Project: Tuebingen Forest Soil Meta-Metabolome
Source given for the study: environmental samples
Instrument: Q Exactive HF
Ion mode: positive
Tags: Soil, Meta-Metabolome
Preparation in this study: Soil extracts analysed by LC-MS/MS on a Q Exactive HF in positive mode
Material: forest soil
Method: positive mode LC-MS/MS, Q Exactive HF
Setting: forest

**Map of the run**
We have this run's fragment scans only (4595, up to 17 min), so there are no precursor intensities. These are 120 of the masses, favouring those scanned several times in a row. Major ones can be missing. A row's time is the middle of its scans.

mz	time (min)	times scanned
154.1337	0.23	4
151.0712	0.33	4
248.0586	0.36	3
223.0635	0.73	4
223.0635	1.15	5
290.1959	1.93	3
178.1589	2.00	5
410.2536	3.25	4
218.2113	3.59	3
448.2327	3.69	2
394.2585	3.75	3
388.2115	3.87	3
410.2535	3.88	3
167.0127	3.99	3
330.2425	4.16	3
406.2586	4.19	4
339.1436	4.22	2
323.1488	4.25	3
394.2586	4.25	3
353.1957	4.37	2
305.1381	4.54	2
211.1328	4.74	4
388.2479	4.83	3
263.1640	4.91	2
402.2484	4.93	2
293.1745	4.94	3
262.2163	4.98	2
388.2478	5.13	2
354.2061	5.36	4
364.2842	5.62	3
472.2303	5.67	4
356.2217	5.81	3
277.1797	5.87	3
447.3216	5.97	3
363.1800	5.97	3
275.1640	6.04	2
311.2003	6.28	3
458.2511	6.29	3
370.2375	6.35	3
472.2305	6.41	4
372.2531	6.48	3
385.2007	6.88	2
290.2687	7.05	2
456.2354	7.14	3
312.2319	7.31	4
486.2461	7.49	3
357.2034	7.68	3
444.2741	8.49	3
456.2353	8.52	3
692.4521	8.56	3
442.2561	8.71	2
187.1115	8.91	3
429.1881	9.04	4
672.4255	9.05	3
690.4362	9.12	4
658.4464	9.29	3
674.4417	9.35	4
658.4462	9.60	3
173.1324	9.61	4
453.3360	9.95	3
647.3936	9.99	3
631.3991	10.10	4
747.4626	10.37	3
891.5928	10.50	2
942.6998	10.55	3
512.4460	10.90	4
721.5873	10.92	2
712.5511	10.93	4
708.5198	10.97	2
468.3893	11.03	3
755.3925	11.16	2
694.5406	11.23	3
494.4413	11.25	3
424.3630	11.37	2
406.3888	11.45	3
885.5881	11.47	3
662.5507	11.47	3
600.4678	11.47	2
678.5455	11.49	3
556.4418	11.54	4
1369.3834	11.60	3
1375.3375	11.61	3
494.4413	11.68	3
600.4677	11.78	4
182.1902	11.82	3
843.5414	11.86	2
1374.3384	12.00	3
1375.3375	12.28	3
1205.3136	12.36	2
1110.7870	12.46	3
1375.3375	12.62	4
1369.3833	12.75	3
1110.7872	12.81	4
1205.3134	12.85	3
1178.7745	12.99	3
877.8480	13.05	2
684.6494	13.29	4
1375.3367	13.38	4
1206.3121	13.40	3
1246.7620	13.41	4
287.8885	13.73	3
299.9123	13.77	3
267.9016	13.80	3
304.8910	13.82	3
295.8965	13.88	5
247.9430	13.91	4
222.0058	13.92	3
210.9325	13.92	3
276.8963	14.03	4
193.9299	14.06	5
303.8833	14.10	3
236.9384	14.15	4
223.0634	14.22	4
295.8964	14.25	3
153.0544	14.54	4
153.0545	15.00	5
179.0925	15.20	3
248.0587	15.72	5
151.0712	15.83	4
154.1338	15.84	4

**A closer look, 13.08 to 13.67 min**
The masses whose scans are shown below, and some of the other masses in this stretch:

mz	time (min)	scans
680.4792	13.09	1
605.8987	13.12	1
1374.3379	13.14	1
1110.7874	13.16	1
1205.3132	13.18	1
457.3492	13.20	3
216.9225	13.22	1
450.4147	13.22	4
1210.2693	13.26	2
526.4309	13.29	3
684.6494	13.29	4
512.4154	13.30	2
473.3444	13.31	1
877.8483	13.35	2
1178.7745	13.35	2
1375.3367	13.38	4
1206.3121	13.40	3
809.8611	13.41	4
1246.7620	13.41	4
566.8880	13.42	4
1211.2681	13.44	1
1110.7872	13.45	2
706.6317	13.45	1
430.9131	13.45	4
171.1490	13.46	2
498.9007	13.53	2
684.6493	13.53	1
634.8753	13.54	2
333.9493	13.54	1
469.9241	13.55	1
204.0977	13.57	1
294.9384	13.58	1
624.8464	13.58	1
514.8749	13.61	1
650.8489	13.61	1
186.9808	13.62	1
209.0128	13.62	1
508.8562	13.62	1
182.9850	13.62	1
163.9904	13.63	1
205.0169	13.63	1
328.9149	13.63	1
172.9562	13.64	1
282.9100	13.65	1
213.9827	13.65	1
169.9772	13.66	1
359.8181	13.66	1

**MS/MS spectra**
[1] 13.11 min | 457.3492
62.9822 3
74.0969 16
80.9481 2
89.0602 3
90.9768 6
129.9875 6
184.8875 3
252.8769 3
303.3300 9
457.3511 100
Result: Fragments with one fitting formula: 89.0602 C4H9O2+, 74.0969 C4H12N+. Commonly read as 89.0602 (polyethylene glycol unit), though other structures fit.

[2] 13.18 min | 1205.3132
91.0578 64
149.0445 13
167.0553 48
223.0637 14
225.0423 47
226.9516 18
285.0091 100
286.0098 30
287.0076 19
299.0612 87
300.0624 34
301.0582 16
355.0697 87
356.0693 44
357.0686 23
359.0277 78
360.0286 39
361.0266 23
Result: Reads as siloxane background ion.

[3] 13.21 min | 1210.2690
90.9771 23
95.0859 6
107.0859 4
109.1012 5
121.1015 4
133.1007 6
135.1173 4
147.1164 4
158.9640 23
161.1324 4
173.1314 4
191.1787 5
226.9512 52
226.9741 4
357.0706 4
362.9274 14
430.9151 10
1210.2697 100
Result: Fragments with one fitting formula: 161.1324 C12H17+, 109.1012 C8H13+, 107.0859 C8H11+, 95.0859 C7H11+.

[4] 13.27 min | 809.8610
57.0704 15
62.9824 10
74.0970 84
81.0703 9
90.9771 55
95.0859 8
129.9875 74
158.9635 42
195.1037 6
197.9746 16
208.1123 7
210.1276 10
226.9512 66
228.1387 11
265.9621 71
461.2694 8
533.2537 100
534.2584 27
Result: Fragments with one fitting formula: 95.0859 C7H11+, 81.0703 C6H9+.

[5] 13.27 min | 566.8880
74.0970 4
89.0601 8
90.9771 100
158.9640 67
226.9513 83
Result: Reads as salt cluster ion.

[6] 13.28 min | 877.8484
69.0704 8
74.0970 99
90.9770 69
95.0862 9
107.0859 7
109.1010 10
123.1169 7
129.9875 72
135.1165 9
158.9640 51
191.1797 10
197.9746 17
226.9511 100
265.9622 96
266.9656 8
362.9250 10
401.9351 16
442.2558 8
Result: Fragments with one fitting formula: 123.1169 C9H15+, 109.1010 C8H13+, 107.0859 C8H11+.

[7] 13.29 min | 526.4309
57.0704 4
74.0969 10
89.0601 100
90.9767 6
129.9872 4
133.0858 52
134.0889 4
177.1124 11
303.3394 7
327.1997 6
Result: Ion formula probably C27H60NO8+. Class: Organooxygen compounds.
Structure candidates for C27H56O8 [M+NH4]+, most likely first: 0.24 CCCCCCCCCCCCCOCCOCCOCCOCCOCCOCCOCCO | 0.03 CC(C)CCCCCCCCCCOCCOCCOCCOCCOCCOCCOCCO | 0.03 CCCCCCCCCCCC(C)OCCOCCOCCOCCOCCOCCOCCO (in silico) | 0.70 none of these
Fragment ions: 57.0704 = C4H9+

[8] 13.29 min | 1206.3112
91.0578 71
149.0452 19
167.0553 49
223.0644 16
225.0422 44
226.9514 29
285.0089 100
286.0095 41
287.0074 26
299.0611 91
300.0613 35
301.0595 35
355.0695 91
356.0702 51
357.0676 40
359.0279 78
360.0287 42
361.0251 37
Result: Reads as siloxane background ion.

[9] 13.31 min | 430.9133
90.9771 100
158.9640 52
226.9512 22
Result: Reads as salt cluster ion.

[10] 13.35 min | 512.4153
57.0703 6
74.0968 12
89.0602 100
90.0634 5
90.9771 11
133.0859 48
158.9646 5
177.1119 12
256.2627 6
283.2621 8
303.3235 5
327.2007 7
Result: Tentatively Dodecylheptaglycol, CCCCCCCCCCCCOCCOCCOCCOCCOCCOCCOCCO or a related isomer (C26H54O8, [M+NH4]+). Class: Organooxygen compounds.
Fragment ions: 57.0703 = C4H9+ | 89.0602 = C4H9O2+ | 177.1119 = C8H17O4+ | 256.2627 = C16H34NO+ | 327.2007 = C14H31O8+

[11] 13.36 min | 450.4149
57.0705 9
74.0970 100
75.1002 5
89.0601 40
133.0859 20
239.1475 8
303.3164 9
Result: Ion formula probably C25H56NO5+.
Fragment ions: 57.0705 = C4H9+

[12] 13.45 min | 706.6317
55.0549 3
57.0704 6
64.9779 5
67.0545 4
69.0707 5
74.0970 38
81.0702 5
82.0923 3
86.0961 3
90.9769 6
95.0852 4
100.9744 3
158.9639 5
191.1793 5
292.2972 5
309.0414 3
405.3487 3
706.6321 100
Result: Likely the lipid Cer 42:0;O4 (C42H85NO5, [M+Na]+). Another ion of the same compound would help confirm this.
Fragment ions: 55.0549 = C4H7+ | 57.0704 = C4H9+ | 67.0545 = C5H7+ | 69.0707 = C5H9+ | 74.0970 = C4H12N+ | 81.0702 = C6H9+ | 86.0961 = C5H12N+ | 95.0852 = C7H11+ | 191.1793 = C14H23+ | 292.2972 = C18H39NNa+ | 706.6321 = C42H85NNaO5+ (precursor)

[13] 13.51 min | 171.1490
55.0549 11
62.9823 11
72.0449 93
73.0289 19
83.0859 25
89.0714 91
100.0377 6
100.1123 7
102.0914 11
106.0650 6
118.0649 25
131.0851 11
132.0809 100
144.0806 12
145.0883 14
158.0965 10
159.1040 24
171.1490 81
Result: C9H19N2O+; most likely C9H18N2O as [M+H]+. No structure assigned.
Structure candidates for C9H18N2O [M+H]+, most likely first: 0.16 3-Cyclohexyl-1,1-dimethylurea, CN(C)C(=O)NC1CCCCC1 | 0.84 none of these
Fragment ions: 55.0549 = C4H7+ | 72.0449 = C3H6NO+ loss of C6H13N | 83.0859 = C6H11+ loss of C3H8N2O | 89.0714 = C3H9N2O+ loss of C6H10 | 100.1123 = C6H14N+ loss of C3H5NO | 102.0914 = C5H12NO+ loss of C4H7N | 171.1490 = C9H19N2O+ (precursor)

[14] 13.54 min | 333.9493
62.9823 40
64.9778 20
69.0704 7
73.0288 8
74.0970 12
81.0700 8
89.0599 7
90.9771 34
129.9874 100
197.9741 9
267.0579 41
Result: Reads as inorganic or metal-containing ion. A better scan would help confirm this.

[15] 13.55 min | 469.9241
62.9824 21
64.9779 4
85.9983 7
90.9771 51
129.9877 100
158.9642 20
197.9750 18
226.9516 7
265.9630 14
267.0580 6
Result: Reads as inorganic or metal-containing ion.

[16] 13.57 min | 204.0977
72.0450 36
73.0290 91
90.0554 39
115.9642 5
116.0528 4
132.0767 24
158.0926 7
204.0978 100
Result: Ion formula probably C7H14N3O4+.
Fragment ions: 72.0450 = C3H6NO+ | 73.0290 = C3H5O2+ | 90.0554 = C3H8NO2+ | 132.0767 = C4H10N3O2+ loss of C3H4O2 | 158.0926 = C6H12N3O2+ loss of CH2O2 | 204.0978 = C7H14N3O4+ (precursor)

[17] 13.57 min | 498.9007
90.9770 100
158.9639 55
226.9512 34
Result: Reads as salt cluster ion.

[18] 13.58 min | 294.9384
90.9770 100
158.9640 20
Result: Reads as salt cluster ion.

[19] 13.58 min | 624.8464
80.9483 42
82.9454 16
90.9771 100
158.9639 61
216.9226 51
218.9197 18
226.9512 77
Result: Reads as inorganic or metal-containing ion.

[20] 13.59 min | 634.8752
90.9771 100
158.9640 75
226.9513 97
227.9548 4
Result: Reads as salt cluster ion.

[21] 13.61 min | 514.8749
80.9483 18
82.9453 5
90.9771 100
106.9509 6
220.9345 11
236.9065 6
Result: Reads as inorganic or metal-containing ion.

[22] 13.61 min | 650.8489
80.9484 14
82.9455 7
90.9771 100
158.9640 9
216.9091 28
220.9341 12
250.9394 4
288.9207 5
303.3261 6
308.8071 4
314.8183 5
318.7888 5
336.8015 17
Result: Reads as inorganic or metal-containing ion.

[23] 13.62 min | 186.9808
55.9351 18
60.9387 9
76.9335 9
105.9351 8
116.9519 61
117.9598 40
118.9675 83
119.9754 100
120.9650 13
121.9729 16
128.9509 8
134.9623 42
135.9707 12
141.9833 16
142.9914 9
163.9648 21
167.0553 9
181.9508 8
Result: Reads as inorganic or metal-containing ion.

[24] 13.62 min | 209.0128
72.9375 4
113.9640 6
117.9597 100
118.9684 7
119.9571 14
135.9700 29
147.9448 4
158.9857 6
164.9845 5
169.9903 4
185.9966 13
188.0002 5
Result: Reads as inorganic or metal-containing ion.

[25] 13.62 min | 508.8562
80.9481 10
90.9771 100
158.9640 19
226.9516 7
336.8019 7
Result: Reads as inorganic or metal-containing ion.

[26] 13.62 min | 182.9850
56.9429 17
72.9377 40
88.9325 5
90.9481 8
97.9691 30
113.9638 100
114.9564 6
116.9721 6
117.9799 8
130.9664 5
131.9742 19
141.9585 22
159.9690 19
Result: Reads as inorganic or metal-containing ion.

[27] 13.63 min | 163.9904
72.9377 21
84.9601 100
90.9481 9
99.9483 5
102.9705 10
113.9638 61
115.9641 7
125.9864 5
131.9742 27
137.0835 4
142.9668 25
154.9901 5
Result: Reads as inorganic or metal-containing ion.

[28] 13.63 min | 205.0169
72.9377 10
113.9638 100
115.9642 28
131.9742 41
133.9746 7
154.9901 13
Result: Reads as inorganic or metal-containing ion.

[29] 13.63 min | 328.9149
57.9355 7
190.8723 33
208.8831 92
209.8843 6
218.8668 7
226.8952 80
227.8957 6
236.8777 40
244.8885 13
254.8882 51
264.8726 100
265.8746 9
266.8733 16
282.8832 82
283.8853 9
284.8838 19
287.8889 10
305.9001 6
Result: Reads as inorganic or metal-containing ion.

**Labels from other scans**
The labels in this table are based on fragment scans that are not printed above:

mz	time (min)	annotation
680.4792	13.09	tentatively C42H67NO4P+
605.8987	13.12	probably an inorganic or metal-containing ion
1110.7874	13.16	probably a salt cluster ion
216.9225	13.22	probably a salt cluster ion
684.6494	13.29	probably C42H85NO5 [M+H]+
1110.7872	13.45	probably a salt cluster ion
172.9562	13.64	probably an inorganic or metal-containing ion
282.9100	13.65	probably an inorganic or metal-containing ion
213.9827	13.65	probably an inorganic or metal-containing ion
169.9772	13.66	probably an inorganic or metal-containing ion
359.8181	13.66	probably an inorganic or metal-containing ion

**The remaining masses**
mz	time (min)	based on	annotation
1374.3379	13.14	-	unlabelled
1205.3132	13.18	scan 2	probably a siloxane background ion
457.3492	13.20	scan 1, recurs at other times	unlabelled (perhaps background, or a peak's tail)
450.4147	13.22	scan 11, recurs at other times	tentatively C25H56NO5+ (perhaps background, or a peak's tail)
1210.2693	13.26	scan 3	unlabelled
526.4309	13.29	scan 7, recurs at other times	tentatively C27H60NO8+ (perhaps background, or a peak's tail)
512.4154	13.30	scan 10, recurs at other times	tentatively Dodecylheptaglycol or an isomer, C26H54O8 [M+NH4]+, usually a lab contaminant (perhaps background, or a peak's tail)
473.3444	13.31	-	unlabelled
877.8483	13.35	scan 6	unlabelled
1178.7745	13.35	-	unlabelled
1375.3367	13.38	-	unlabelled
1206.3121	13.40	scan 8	probably a siloxane background ion
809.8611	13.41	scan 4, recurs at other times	unlabelled (perhaps background, or a peak's tail)
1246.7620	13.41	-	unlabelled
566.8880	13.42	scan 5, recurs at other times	probably a salt cluster ion (perhaps background, or a peak's tail)
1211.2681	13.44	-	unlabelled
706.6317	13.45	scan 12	likely Cer 42:0;O4, C42H85NO5 [M+Na]+
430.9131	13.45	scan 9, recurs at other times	probably a salt cluster ion (perhaps background, or a peak's tail)
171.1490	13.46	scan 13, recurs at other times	probably C9H18N2O [M+H]+ (perhaps background, or a peak's tail)
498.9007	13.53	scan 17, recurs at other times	probably a salt cluster ion (perhaps background, or a peak's tail)
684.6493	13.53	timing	probably [M+H]+ of the molecule that gives 706.6317 (likely Cer 42:0;O4)
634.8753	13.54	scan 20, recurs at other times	probably a salt cluster ion (perhaps background, or a peak's tail)
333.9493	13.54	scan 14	probably an inorganic or metal-containing ion
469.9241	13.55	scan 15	probably an inorganic or metal-containing ion
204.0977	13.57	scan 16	tentatively C7H14N3O4+
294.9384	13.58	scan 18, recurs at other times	probably a salt cluster ion (perhaps background, or a peak's tail)
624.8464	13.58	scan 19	probably an inorganic or metal-containing ion
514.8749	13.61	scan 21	probably an inorganic or metal-containing ion
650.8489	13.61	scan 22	probably an inorganic or metal-containing ion
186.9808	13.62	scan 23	probably an inorganic or metal-containing ion
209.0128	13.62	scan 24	probably an inorganic or metal-containing ion
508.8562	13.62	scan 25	probably an inorganic or metal-containing ion
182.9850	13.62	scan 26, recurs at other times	probably an inorganic or metal-containing ion (perhaps background, or a peak's tail)
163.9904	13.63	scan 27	probably an inorganic or metal-containing ion
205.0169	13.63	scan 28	probably an inorganic or metal-containing ion
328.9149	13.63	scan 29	probably an inorganic or metal-containing ion

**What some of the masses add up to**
- At 13.45 min, 2 masses probably come from one molecule, likely Cer 42:0;O4 (C42H85NO5): 706.6317 [M+Na]+ and 684.6493 [M+H]+.